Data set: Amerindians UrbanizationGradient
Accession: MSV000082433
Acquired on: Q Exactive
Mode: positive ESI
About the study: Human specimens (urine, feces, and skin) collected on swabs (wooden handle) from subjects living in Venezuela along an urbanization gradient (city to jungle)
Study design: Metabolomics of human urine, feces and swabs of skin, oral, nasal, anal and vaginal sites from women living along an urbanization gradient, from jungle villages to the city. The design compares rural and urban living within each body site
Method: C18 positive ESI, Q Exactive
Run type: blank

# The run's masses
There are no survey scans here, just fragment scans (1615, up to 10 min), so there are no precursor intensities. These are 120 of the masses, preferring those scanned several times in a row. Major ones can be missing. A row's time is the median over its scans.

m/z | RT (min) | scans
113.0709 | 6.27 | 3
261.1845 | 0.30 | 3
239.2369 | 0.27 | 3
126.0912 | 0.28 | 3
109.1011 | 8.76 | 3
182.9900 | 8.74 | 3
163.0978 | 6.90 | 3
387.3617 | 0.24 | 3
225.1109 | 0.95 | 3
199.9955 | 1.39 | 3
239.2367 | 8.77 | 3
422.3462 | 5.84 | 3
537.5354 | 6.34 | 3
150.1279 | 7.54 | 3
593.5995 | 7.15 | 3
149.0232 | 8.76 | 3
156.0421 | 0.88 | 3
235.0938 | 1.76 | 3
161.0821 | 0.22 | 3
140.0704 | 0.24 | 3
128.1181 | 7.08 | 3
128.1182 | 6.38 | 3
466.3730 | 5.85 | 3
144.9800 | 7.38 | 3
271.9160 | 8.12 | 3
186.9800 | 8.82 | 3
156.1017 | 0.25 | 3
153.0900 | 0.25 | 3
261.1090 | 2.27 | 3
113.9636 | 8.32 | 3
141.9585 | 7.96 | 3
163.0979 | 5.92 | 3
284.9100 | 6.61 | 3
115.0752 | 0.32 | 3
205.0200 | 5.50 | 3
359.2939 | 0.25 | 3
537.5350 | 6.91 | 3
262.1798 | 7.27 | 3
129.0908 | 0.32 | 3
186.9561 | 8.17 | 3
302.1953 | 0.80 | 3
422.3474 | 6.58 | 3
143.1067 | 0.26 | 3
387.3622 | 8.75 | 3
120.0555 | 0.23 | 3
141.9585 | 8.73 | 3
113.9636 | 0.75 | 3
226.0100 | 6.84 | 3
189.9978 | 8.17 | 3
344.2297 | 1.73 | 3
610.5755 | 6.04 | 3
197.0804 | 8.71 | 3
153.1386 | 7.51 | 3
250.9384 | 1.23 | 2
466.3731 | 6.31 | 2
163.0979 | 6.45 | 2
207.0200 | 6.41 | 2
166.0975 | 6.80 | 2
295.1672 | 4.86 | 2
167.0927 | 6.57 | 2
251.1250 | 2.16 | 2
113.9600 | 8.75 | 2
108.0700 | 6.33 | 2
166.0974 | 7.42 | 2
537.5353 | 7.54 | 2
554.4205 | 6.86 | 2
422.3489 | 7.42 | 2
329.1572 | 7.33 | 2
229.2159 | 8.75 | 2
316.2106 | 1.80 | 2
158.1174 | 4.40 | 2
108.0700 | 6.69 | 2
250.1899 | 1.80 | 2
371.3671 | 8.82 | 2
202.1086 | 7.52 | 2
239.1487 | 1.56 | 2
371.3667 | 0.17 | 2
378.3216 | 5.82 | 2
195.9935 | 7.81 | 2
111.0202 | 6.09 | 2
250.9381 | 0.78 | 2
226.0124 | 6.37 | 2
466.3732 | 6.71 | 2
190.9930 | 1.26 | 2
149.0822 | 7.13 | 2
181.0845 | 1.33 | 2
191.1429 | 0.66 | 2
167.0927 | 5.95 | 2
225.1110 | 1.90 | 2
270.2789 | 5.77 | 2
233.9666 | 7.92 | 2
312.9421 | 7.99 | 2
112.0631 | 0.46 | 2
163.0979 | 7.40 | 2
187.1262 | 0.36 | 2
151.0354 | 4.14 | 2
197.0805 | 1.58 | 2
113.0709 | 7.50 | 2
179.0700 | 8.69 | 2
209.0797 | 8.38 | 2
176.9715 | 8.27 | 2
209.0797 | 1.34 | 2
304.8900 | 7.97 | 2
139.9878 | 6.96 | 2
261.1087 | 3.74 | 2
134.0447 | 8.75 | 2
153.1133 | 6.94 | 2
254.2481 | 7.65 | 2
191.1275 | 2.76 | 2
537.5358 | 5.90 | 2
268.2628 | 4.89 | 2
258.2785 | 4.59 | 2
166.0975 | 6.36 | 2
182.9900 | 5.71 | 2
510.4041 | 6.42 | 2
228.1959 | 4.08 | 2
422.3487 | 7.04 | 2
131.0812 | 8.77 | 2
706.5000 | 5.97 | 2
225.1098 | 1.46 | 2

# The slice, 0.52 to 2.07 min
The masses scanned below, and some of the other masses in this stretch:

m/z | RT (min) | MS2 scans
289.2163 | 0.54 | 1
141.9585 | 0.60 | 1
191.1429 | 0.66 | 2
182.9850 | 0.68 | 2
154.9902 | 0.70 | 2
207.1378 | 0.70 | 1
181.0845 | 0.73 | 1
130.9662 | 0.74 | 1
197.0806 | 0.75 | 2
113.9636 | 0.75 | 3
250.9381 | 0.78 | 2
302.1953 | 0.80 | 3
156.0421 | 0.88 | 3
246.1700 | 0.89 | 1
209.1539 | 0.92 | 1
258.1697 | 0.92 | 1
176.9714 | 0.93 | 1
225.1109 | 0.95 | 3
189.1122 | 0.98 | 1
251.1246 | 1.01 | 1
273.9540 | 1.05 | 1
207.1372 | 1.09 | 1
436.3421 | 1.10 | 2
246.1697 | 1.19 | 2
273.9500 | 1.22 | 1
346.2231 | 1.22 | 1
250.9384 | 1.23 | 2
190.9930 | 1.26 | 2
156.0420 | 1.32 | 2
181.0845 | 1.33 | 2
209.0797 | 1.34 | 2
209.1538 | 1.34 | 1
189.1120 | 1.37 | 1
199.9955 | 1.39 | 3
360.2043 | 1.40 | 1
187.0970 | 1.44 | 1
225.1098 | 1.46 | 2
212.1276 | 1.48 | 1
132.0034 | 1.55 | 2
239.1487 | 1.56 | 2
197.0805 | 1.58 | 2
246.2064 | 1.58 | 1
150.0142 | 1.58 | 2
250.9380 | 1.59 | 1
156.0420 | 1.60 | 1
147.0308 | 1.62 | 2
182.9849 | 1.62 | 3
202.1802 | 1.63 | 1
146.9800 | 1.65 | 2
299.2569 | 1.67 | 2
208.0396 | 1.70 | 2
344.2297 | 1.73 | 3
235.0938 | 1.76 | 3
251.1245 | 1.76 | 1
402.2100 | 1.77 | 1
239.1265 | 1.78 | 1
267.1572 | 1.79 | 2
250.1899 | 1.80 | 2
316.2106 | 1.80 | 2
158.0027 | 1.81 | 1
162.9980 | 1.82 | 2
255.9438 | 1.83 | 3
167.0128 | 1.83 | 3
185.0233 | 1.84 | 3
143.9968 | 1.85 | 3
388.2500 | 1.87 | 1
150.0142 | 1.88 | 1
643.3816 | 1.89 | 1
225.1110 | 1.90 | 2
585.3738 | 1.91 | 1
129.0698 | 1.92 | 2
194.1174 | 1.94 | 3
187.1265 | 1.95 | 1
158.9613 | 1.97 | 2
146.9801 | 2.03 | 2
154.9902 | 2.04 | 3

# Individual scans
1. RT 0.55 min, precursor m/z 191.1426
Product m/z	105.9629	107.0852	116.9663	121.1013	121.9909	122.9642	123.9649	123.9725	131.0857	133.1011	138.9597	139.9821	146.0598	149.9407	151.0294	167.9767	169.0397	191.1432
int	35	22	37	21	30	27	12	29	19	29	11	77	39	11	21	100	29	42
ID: Tentative composition C13H19O+. This scan alone may not settle the call. Much of the strong signal is not assigned to this ion.

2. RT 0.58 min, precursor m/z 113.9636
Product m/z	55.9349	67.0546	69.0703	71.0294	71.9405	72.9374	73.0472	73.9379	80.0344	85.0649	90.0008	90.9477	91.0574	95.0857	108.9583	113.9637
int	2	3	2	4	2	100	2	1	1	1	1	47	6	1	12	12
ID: Probably not a sample metabolite as such: iron adduct ion, FeC2H4NO+.

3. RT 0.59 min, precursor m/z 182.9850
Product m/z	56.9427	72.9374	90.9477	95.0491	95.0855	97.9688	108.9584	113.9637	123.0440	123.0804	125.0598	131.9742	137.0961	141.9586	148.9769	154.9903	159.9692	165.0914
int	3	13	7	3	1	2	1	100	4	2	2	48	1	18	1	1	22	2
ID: Reads as inorganic or metal-containing ion.

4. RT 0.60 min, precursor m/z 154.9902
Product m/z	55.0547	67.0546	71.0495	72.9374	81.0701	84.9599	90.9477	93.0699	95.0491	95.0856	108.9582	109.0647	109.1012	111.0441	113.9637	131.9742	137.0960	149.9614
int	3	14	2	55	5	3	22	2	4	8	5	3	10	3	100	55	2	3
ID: Reads as inorganic or metal-containing ion.

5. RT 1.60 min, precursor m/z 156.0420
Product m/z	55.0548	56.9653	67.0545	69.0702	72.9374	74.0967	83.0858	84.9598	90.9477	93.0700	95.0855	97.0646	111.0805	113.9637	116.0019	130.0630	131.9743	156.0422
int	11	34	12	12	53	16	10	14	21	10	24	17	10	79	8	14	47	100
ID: Tentative composition C8H7NNaO+. Another ion of the same compound would help confirm this. Much of the strong signal is not assigned to this ion.

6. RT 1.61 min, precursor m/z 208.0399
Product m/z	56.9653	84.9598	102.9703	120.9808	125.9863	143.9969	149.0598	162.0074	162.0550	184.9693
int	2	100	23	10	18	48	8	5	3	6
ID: Probably not a sample metabolite as such: calcium adduct ion, CaC7H10N3O2+.

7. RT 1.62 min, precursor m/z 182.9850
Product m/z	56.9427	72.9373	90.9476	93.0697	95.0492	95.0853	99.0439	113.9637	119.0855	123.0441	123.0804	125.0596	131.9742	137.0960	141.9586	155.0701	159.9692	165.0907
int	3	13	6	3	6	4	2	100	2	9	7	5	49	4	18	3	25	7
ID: Probably not a sample metabolite as such: iron adduct ion, FeC5H7N2O2+. This scan alone may not settle the call.

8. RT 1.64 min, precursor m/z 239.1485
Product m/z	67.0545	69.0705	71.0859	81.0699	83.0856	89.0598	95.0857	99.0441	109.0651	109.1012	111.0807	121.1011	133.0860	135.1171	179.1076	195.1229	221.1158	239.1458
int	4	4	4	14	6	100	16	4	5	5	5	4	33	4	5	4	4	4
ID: [M+H]+ of C10H22O6, probably pentaethylene glycol, OCCOCCOCCOCCOCCO. Likely class: Organooxygen compounds.
Peaks:
- 67.0545 = C5H7+
- 69.0705 = C5H9+
- 81.0699 = C6H9+
- 83.0856 = C6H11+
- 89.0598 = C4H9O2+ from *CCOCCO
- 95.0857 = C7H11+
- 99.0441 = C5H7O2+
- 109.0651 = C7H9O+
- 109.1012 = C8H13+
- 111.0807 = C7H11O+
- 133.0860 = C6H13O3+ from *CCOCCOCCO
Chance of each structure for C10H22O6 [M+H]+:
- pentaethylene glycol, OCCOCCOCCOCCOCCO 85%
- something else 15%

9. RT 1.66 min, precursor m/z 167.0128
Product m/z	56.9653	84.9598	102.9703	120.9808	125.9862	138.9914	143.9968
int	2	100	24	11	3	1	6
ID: Probably not a sample metabolite as such: calcium adduct ion, CaC5H7N2O2+.

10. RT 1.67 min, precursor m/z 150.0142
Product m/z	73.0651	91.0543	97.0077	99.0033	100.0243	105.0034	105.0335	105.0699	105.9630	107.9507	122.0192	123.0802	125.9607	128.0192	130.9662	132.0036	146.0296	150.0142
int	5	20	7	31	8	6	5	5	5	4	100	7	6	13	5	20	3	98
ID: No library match. Formula: undetermined. Mass differences fit H2O to 132.0036, CO to 122.0192.

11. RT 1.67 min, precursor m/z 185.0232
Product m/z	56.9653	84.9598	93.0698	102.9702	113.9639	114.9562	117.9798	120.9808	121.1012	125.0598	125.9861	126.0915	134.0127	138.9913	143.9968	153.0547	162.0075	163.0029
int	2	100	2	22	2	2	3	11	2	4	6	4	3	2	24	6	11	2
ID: Probably not a sample metabolite as such: calcium adduct ion, CaC5H9N2O3+.

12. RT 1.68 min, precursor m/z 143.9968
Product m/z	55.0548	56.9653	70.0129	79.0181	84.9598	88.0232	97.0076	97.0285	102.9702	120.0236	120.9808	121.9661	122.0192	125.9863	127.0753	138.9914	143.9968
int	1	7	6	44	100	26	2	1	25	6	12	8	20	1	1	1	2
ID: Reads as inorganic or metal-containing ion. This scan alone may not settle the call.

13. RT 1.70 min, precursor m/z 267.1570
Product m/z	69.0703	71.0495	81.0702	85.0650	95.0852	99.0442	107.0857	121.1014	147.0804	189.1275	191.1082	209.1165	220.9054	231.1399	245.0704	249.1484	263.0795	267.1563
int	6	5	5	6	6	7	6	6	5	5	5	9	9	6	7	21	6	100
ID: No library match. Formula: undetermined. Small ions: 95.0852 C7H11+, 81.0702 C6H9+, 71.0495 C4H7O+, 69.0703 C5H9+.

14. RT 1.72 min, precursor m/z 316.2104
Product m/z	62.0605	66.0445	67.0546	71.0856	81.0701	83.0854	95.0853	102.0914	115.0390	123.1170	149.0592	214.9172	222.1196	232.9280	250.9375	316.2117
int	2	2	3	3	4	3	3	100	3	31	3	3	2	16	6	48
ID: Likely formula C16H29NO5 ([M+H]+, ion C16H30NO5+).
Peaks:
- 102.0914 = C5H12NO+
- 123.1170 = C9H15+
- 316.2117 = C16H30NO5+ (precursor)
Chance of each structure for C16H29NO5 [M+H]+:
- COC(=O)CCC(=O)OCCN1C(C)(C)CC(O)CC1(C)C 11%
- CC1(C)CC(OC(=O)CCCC(=O)O)CC(C)(C)N1CCO (in silico) 3%
- COC(=O)CCC(=O)OC1CC(C)(C)N(CCO)C(C)(C)C1 (in silico) 3%
- something else 83%

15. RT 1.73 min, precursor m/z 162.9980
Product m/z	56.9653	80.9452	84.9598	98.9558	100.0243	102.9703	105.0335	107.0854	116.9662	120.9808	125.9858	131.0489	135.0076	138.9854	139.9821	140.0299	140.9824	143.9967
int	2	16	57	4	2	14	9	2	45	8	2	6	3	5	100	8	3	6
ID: Reads as inorganic or metal-containing ion. This scan alone may not settle the call.

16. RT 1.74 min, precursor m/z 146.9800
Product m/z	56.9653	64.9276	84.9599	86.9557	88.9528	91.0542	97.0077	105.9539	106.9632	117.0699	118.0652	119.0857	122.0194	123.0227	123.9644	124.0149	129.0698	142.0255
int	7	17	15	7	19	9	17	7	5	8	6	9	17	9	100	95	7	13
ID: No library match. Formula: undetermined.

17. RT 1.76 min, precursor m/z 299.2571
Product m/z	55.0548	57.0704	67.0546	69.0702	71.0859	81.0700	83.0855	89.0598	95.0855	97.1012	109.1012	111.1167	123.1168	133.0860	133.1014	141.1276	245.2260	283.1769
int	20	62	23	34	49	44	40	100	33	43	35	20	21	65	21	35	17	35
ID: Likely formula C18H34O3 ([M+H]+, ion C18H35O3+).
Peaks:
- 55.0548 = C4H7+
- 57.0704 = C4H9+
- 67.0546 = C5H7+
- 69.0702 = C5H9+
- 71.0859 = C5H11+
- 81.0700 = C6H9+
- 83.0855 = C6H11+
- 95.0855 = C7H11+
- 97.1012 = C7H13+
- 109.1012 = C8H13+
- 111.1167 = C8H15+
- 123.1168 = C9H15+
- 133.1014 = C10H13+
- 141.1276 = C9H17O+
- 245.2260 = C18H29+
Chance of each structure for C18H34O3 [M+H]+:
- FA 18:1+1O, CCCCCCCCC1OC1CCCCCCCC(=O)O 6%
- 10-Oxooctadecanoic acid, CCCCCCCCC(=O)CCCCCCCCC(=O)O 4%
- something else 90%

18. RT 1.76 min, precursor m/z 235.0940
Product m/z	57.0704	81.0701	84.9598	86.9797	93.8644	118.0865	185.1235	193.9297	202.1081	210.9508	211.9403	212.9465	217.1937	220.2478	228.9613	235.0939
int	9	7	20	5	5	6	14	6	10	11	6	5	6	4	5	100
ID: Tentative composition C11H16NaO4+. This scan alone may not settle the call.

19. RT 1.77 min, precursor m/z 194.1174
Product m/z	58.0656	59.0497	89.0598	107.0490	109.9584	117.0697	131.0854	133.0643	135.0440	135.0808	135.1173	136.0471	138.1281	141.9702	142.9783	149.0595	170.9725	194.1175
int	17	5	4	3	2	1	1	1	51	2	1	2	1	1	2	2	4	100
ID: [M]+ of C11H16NO2; best candidate, uncertain: (4-carboxyphenyl)methyl-trimethylazanium, C[N+](C)(C)Cc1ccc(C(=O)O)cc1.
Peaks:
- 58.0656 = C3H8N+
- 59.0497 = C3H7O+
- 107.0490 = C7H7O+
- 135.0440 = C8H7O2+
- 149.0595 = C9H9O2+
- 194.1175 = C11H16NO2+ (precursor)
Chance of each structure for C11H16NO2 [M]+:
- (4-carboxyphenyl)methyl-trimethylazanium, C[N+](C)(C)Cc1ccc(C(=O)O)cc1 54%
- (3-carboxyphenyl)methyl-trimethylazanium, C[N+](C)(C)Cc1cccc(C(=O)O)c1 6%
- something else 40%

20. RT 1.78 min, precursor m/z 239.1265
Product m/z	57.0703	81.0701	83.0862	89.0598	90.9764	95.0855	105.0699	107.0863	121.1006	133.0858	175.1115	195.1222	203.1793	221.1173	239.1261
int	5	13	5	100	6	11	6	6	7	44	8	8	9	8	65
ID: Likely formula C13H18O4 ([M+H]+, ion C13H19O4+). This scan alone may not settle the call.
Peaks:
- 57.0703 = C4H9+
- 81.0701 = C6H9+
- 83.0862 = C6H11+
- 89.0598 = C4H9O2+
- 95.0855 = C7H11+
- 105.0699 = C8H9+
- 107.0863 = C8H11+
- 121.1006 = C9H13+
- 133.0858 = C6H13O3+
- 175.1115 = C12H15O+
- 221.1173 = C13H17O3+
- 239.1261 = C13H19O4+ (precursor)

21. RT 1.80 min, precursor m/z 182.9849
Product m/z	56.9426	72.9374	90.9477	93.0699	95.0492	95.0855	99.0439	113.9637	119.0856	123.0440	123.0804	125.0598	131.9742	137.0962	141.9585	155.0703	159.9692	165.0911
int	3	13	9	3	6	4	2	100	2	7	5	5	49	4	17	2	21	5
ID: Probably not a sample metabolite as such: iron adduct ion, FeC5H7N2O2+. This scan alone may not settle the call.

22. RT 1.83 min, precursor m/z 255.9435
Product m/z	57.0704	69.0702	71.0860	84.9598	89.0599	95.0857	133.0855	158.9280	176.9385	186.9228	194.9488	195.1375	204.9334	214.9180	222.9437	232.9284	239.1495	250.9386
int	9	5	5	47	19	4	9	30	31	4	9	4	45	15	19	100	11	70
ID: Reads as inorganic or metal-containing ion.

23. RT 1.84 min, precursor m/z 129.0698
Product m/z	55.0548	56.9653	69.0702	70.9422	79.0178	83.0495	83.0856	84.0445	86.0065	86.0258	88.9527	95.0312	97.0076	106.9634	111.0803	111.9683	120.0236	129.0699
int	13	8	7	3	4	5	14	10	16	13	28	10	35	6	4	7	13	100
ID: Tentative composition C10H9+. Much of the strong signal is not assigned to this ion.

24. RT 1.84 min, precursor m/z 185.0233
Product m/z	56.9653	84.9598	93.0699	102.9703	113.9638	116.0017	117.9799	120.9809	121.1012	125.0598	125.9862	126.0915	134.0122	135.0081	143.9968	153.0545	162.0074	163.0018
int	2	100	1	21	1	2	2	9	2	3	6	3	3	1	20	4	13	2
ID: Probably not a sample metabolite as such: calcium adduct ion, CaC5H9N2O3+.

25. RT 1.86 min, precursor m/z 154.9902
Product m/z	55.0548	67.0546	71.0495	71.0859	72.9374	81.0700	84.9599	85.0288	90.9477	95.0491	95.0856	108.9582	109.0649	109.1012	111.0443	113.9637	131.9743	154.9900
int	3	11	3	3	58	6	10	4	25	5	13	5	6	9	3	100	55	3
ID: Reads as inorganic or metal-containing ion.

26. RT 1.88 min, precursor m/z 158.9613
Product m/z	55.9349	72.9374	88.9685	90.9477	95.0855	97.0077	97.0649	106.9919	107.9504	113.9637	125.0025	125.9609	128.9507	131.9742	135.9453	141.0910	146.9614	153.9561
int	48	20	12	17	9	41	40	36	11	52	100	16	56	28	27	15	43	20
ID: Reads as salt cluster ion.

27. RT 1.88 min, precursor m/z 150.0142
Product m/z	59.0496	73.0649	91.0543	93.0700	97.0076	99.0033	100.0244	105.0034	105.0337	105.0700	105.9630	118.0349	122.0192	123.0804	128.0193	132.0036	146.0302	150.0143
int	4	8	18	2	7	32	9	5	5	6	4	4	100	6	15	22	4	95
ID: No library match. Formula: undetermined. Mass differences fit H2O to 132.0036, CO to 122.0192.

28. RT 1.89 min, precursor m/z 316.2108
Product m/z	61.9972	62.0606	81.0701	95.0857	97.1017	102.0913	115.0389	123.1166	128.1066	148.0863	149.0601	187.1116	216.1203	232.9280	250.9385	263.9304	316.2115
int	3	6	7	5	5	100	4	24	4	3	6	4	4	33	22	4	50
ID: Tentative composition C16H30NO5+.
Peaks:
- 62.0606 = C2H8NO+
- 81.0701 = C6H9+
- 95.0857 = C7H11+
- 97.1017 = C7H13+
- 102.0913 = C5H12NO+
- 123.1166 = C9H15+
- 149.0601 = C9H9O2+
- 187.1116 = C13H15O+
- 316.2115 = C16H30NO5+ (precursor)

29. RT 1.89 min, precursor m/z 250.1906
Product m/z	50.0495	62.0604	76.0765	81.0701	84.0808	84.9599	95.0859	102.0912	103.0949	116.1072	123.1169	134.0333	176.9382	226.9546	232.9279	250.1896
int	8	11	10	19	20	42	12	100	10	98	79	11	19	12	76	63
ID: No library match. Formula candidates: C14H24N3O+, score 0.33. Small ions: 123.1169 C9H15+, 95.0859 C7H11+, 84.0808 C5H10N+, 81.0701 C6H9+, 76.0765 C3H10NO+, 62.0604 C2H8NO+. Often a marker: 84.0808 (lysine or pipecolate immonium); isomers are possible.

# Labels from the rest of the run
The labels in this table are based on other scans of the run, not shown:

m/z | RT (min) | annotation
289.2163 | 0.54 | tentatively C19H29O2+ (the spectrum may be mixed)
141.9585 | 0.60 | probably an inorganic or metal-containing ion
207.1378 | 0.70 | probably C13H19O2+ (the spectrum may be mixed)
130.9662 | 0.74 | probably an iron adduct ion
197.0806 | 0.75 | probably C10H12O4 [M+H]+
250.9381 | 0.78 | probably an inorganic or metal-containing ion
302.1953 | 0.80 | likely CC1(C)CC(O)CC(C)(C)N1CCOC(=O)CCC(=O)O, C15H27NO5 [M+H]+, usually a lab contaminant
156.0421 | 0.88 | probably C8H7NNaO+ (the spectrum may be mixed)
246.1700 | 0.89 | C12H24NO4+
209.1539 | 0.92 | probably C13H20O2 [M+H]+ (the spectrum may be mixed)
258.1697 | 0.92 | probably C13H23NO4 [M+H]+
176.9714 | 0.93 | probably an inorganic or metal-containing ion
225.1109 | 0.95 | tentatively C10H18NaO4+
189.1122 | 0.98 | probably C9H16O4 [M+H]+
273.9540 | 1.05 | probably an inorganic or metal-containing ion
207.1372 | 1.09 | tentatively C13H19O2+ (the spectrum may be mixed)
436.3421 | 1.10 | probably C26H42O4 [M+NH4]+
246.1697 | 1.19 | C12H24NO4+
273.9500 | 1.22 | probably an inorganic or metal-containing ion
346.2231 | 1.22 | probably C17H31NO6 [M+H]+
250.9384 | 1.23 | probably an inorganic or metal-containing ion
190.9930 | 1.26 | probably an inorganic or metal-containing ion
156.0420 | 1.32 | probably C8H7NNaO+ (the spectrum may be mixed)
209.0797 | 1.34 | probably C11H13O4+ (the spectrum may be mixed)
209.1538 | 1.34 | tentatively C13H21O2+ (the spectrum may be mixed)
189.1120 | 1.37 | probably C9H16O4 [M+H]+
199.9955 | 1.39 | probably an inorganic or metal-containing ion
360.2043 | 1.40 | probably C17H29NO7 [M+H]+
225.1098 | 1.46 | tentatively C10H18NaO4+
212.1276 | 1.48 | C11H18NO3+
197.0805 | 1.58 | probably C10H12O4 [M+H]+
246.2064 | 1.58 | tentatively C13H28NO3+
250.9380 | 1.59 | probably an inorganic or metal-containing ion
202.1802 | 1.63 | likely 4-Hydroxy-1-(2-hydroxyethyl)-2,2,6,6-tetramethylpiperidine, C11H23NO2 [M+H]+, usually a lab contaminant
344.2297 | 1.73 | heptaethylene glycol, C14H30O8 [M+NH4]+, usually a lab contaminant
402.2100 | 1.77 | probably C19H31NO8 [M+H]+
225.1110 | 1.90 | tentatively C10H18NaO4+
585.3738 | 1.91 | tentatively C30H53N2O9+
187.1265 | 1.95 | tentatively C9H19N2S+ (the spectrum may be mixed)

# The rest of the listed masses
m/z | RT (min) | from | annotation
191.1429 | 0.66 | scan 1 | tentatively C13H19O+ (the spectrum may be mixed)
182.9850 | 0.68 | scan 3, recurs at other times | probably an inorganic or metal-containing ion (perhaps background, or a peak's tail)
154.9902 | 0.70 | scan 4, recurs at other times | probably an inorganic or metal-containing ion (perhaps background, or a peak's tail)
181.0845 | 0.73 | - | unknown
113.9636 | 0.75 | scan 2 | probably an iron adduct ion
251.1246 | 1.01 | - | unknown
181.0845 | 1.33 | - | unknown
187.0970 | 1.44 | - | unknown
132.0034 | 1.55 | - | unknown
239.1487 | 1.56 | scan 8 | likely pentaethylene glycol, C10H22O6 [M+H]+, usually a lab contaminant
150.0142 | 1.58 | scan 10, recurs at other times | unknown (perhaps background, or a peak's tail)
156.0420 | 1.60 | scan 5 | tentatively C8H7NNaO+ (the spectrum may be mixed)
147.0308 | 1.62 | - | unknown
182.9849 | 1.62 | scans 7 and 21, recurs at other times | probably an iron adduct ion (perhaps background, or a peak's tail)
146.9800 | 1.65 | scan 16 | unknown
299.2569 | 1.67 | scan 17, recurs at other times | probably C18H34O3 [M+H]+ (perhaps background, or a peak's tail)
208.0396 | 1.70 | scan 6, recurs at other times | probably a calcium adduct ion (perhaps background, or a peak's tail)
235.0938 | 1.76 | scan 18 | tentatively C11H16NaO4+
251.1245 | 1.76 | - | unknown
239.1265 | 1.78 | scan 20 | probably C13H18O4 [M+H]+
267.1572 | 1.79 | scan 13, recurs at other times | unknown (perhaps background, or a peak's tail)
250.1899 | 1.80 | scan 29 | unknown
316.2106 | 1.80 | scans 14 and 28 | probably C16H29NO5 [M+H]+
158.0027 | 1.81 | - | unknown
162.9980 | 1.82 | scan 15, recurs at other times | probably an inorganic or metal-containing ion (perhaps background, or a peak's tail)
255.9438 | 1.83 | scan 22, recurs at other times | probably an inorganic or metal-containing ion (perhaps background, or a peak's tail)
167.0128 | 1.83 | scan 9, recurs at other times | probably a calcium adduct ion (perhaps background, or a peak's tail)
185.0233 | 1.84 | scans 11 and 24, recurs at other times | probably a calcium adduct ion (perhaps background, or a peak's tail)
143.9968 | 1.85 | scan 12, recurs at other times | probably an inorganic or metal-containing ion (perhaps background, or a peak's tail)
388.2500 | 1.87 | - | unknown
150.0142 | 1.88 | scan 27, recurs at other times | unknown (perhaps background, or a peak's tail)
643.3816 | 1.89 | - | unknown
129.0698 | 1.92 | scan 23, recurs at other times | tentatively C10H9+ (the spectrum may be mixed) (perhaps background, or a peak's tail)
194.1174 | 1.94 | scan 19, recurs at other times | tentatively (4-carboxyphenyl)methyl-trimethylazanium, C11H16NO2 [M]+, usually a lab contaminant (perhaps background, or a peak's tail)
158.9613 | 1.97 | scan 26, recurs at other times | probably a salt cluster ion (perhaps background, or a peak's tail)
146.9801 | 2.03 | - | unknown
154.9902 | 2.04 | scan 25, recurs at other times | probably an inorganic or metal-containing ion (perhaps background, or a peak's tail)